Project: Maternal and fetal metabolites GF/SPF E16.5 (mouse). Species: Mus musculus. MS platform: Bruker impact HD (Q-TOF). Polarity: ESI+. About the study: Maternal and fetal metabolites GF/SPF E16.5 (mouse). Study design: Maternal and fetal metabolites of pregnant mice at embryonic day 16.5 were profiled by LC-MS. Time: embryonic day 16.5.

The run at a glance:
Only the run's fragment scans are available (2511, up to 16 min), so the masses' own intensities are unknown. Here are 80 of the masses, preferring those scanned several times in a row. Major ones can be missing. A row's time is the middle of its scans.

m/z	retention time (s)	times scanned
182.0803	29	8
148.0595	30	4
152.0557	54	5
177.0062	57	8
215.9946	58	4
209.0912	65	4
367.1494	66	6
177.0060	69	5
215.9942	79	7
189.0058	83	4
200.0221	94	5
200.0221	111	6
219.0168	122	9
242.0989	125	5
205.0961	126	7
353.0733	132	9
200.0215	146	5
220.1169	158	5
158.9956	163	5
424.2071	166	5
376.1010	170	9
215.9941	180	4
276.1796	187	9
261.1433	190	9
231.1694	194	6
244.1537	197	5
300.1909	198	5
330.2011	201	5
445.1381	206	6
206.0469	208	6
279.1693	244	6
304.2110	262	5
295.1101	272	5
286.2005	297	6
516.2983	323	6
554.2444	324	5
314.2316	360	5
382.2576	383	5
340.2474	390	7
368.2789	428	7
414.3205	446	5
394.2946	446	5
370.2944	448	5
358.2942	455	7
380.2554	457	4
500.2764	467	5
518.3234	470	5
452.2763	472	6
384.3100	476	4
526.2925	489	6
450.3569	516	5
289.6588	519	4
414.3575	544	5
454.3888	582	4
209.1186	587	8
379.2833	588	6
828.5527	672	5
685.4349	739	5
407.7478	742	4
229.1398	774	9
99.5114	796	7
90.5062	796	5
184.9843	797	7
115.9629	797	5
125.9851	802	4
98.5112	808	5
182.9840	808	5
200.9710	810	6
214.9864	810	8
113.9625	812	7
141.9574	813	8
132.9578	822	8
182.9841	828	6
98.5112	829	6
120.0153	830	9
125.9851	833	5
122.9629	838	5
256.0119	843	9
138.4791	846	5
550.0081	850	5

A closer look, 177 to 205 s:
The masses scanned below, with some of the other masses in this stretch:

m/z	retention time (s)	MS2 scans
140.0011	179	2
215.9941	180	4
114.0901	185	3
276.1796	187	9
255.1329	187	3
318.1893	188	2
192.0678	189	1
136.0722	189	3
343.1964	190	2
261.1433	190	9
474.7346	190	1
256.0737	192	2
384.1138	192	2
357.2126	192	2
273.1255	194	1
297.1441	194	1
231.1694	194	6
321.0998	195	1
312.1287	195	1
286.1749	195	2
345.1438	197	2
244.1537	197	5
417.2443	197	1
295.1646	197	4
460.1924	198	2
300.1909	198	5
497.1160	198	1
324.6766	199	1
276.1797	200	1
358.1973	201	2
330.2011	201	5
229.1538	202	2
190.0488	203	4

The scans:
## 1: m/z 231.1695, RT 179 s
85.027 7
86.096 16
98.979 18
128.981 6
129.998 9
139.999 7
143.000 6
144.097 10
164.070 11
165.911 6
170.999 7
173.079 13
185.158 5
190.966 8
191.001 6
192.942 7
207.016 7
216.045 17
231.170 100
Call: Tentative composition C11H23N2O3+. The call may need more than this one scan.

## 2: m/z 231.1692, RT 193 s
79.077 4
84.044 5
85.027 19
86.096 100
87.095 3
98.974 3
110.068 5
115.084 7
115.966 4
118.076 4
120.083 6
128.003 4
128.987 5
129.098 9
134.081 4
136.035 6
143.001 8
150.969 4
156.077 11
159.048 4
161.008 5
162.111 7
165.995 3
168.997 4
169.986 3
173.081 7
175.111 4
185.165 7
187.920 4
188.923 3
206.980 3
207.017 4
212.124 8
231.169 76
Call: C11H23N2O3+; most likely C11H22N2O3 as [M+H]+. No structure assigned. (p = 0.84). Likely class: Carboxylic acids and derivatives.
Peak formulas, by exact mass:
- 231.169 precursor
- 185.165 C10H21N2O+ (CH2O2 lost)
- 162.111 C7H16NO3+ (C4H7N lost)
- 134.081 C5H12NO3+ (C6H11N lost)
- 86.096 C5H12N+
- 85.027 C4H5O2+
- 84.044 C4H6NO+

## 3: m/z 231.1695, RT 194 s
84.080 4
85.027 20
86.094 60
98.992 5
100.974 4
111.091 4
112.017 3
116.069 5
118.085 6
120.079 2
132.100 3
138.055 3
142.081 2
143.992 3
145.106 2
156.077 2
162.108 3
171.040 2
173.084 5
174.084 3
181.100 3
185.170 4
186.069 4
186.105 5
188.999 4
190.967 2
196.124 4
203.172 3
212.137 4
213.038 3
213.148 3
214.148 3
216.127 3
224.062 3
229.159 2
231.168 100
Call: C11H23N2O3+; most likely C11H22N2O3 as [M+H]+. No structure assigned. (p = 0.82). Likely class: Carboxylic acids and derivatives.
Peak formulas, by exact mass:
- 231.168 precursor
- 203.172 C10H23N2O2+ (CO lost)
- 132.100 C6H14NO2+ (C5H9NO lost)
- 120.079 C8H10N+
- 118.085 C5H12NO2+
- 116.069 C5H10NO2+
- 111.091 C6H11N2+
- 86.094 C5H12N+
- 85.027 C4H5O2+
- 84.080 C5H10N+

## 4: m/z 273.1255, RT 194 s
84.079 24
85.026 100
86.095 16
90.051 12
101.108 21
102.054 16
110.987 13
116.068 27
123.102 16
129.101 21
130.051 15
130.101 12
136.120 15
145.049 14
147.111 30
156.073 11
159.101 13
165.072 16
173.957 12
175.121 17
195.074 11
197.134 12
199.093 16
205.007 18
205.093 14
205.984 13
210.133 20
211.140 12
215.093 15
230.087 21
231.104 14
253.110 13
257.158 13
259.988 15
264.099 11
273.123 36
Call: Low-mass fragments fit 147.111 C6H15N2O2+, 102.054 C4H8NO2+, 86.095 C5H12N+, 84.079 C5H10N+. Formula: undetermined. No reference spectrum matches.

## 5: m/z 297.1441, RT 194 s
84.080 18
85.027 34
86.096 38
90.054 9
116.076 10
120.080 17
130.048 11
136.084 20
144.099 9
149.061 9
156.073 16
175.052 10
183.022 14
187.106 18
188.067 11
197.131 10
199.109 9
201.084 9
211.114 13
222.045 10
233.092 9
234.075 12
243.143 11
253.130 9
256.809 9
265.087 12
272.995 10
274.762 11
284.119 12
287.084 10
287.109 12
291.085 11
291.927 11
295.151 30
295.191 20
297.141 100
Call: Low-mass fragments fit 120.080 C8H10N+, 90.054 C3H8NO2+, 86.096 C5H12N+, 84.080 C5H10N+. Formula: undetermined. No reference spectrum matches.

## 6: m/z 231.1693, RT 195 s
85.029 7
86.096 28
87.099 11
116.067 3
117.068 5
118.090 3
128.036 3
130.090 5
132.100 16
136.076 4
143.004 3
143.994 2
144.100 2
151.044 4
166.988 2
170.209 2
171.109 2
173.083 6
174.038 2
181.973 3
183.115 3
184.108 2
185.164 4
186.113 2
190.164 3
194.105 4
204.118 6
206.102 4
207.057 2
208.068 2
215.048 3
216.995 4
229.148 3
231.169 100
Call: C11H23N2O3+; most likely C11H22N2O3 as [M+H]+. No structure assigned.

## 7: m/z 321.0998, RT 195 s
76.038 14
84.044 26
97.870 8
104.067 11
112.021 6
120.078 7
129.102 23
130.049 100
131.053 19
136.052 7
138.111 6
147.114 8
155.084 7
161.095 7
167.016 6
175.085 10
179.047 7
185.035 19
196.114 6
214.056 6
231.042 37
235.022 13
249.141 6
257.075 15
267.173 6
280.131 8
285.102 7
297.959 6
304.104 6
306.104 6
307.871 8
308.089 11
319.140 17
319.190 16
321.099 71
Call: Low-mass fragments fit 130.049 C5H8NO3+, 129.102 C6H13N2O+, 84.044 C4H6NO+, 76.038 C2H6NO2+. Formula: undetermined. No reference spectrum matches.

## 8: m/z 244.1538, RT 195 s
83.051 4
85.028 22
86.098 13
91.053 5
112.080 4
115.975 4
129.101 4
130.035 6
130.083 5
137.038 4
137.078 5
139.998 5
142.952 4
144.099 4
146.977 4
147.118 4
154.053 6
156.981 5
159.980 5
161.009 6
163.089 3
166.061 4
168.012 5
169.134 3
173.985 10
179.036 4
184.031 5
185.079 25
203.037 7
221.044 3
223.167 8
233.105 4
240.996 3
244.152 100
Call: Tentative composition C12H22NO4+.

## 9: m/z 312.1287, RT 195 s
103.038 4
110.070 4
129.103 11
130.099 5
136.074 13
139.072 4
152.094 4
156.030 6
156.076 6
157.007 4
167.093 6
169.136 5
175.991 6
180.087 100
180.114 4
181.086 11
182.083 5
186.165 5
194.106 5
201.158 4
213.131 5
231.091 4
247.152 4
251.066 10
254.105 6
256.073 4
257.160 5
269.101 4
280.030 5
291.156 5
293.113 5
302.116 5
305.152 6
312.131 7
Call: C12H18N5O5+; most likely C12H17N5O5 as [M+H]+. No structure assigned. (p = 0.86). Likely class: Purine nucleosides.
Possible structures for C12H17N5O5 [M+H]+ (probability):
- N2,N2-Dimethylguanosine, CN(C)c1nc2c(ncn2C2OC(CO)C(O)C2O)c(=O)[nH]1 (0.30)
- OCCNc1ncnc2c1ncn2C1OC(CO)C(O)C1O (0.03)
- not listed (0.67)
Peak formulas, by exact mass:
- 312.131 precursor
- 251.066 C11H11N2O5+ (CH7N3 lost)
- 180.087 C7H10N5O+
- 156.076 C6H10N3O2+
- 136.074 C8H10NO+
- 129.103 C6H13N2O+
- 110.070 C5H8N3+
- 103.038 C4H7O3+

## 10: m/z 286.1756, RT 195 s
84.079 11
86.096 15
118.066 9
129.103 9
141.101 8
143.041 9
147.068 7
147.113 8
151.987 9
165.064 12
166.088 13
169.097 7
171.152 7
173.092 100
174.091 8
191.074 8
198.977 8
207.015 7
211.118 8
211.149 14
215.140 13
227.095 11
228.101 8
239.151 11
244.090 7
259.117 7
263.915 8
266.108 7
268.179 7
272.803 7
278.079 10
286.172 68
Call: Tentative composition C13H24N3O4+. (p = 0.60).
Possible structures for C13H23N3O4 [M+H]+ (probability):
- Leu-Pro-Gly, CC(C)CC(N)C(=O)N1CCCC1C(=O)NCC(=O)O (0.38)
- Ile-Pro-Gly, CCC(C)C(N)C(=O)N1CCCC1C(=O)NCC(=O)O (0.05)
- not listed (0.57)
Peak formulas, by exact mass:
- 286.172 precursor
- 174.091 C11H12NO+
- 173.092 C7H13N2O3+
- 169.097 C8H13N2O2+
- 141.101 C7H13N2O+
- 118.066 C8H8N+
- 86.096 C5H12N+
- 84.079 C5H10N+

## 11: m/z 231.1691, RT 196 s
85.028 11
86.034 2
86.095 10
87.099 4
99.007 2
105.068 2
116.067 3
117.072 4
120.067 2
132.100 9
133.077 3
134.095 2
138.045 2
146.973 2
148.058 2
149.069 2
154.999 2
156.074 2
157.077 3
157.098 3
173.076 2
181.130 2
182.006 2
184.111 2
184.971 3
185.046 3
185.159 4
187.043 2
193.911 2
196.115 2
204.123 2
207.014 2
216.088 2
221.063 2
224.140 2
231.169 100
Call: Tentative composition C11H23N2O3+.

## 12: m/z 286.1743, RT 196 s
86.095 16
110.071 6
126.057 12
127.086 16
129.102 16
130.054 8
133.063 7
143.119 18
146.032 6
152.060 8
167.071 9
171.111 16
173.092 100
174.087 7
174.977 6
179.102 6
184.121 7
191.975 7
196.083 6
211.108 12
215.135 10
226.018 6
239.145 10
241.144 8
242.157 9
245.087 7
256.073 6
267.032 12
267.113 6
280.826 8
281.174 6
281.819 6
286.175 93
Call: Tentative composition C13H24N3O4+. (p = 0.58).
Possible structures for C13H23N3O4 [M+H]+ (probability):
- Ile-Pro-Gly, CCC(C)C(N)C(=O)N1CCCC1C(=O)NCC(=O)O (0.21)
- CC(C)CC(N)C(=O)NCC(=O)N1CCCC1C(=O)O (0.14)
- Ile-Gly-Pro, CCC(C)C(N)C(=O)NCC(=O)N1CCCC1C(=O)O (0.09)
- Leu-Pro-Gly, CC(C)CC(N)C(=O)N1CCCC1C(=O)NCC(=O)O (0.07)
- not listed (0.49)
Peak formulas, by exact mass:
- 286.175 precursor
- 211.108 C10H15N2O3+ (C3H9NO lost)
- 179.102 C6H15N2O4+
- 174.087 C6H12N3O3+
- 173.092 C7H13N2O3+
- 171.111 C8H15N2O2+
- 133.063 C9H9O+
- 129.102 C6H13N2O+
- 127.086 C6H11N2O+
- 110.071 C5H8N3+
- 86.095 C5H12N+

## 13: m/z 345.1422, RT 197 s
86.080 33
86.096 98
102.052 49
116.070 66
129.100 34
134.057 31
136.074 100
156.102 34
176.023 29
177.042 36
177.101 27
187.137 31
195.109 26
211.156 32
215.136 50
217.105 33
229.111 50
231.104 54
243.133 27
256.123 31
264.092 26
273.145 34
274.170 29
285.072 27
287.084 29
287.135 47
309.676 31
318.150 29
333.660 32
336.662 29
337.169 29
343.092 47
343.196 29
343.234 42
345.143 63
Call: Tentative composition C18H21N2O5+. A better scan would help confirm this.

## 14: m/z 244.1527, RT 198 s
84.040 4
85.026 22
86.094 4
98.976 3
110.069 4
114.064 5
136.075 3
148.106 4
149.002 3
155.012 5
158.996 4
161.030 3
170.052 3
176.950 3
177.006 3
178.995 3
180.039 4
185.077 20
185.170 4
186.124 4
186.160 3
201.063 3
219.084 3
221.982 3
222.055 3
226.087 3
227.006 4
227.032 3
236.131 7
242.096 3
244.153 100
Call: Tentative composition C12H22NO4+. A better scan would help confirm this.

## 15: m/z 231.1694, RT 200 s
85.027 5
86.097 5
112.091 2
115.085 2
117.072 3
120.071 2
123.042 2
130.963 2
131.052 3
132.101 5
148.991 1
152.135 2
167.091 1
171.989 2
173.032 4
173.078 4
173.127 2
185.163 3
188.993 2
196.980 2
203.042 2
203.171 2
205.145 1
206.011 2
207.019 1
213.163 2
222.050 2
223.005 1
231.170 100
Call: Tentative composition C11H23N2O3+.

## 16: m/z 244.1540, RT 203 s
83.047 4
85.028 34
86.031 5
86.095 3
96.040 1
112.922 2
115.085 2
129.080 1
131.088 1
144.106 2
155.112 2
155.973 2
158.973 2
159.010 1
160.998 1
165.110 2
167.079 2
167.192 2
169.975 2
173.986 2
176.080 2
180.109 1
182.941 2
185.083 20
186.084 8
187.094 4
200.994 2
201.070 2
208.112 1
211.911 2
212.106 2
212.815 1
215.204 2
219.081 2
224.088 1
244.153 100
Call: The ion is C12H22NO4+. (p = 0.97).
Peak formulas, by exact mass:
- 244.153 precursor
- 187.094 C9H15O4+ (C3H7N lost)
- 165.110 C7H17O4+ (C5H5N lost)
- 86.095 C5H12N+
- 85.028 C4H5O2+

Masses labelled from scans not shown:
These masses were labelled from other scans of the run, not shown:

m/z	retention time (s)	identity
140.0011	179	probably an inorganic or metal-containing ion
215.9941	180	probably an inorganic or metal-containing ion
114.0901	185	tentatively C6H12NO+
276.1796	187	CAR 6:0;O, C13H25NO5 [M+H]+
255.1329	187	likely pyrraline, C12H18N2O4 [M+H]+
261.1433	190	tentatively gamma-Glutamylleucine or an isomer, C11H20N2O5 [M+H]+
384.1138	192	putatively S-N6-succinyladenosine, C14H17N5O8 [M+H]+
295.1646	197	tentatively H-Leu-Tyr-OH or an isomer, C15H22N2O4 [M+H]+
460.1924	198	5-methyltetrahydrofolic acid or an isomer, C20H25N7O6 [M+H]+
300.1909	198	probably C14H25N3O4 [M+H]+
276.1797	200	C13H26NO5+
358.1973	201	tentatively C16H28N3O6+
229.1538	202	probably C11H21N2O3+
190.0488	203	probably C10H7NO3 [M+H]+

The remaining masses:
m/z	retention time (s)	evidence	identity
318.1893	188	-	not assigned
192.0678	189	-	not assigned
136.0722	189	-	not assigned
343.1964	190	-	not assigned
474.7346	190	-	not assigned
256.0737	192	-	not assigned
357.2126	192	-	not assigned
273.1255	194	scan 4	not assigned
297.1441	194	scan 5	not assigned
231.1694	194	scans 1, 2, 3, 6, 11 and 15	probably C11H22N2O3 [M+H]+
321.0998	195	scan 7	not assigned
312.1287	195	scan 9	probably C12H17N5O5 [M+H]+
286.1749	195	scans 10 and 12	tentatively C13H24N3O4+
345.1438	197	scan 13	tentatively C18H21N2O5+
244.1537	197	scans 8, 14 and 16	tentatively C12H22NO4+
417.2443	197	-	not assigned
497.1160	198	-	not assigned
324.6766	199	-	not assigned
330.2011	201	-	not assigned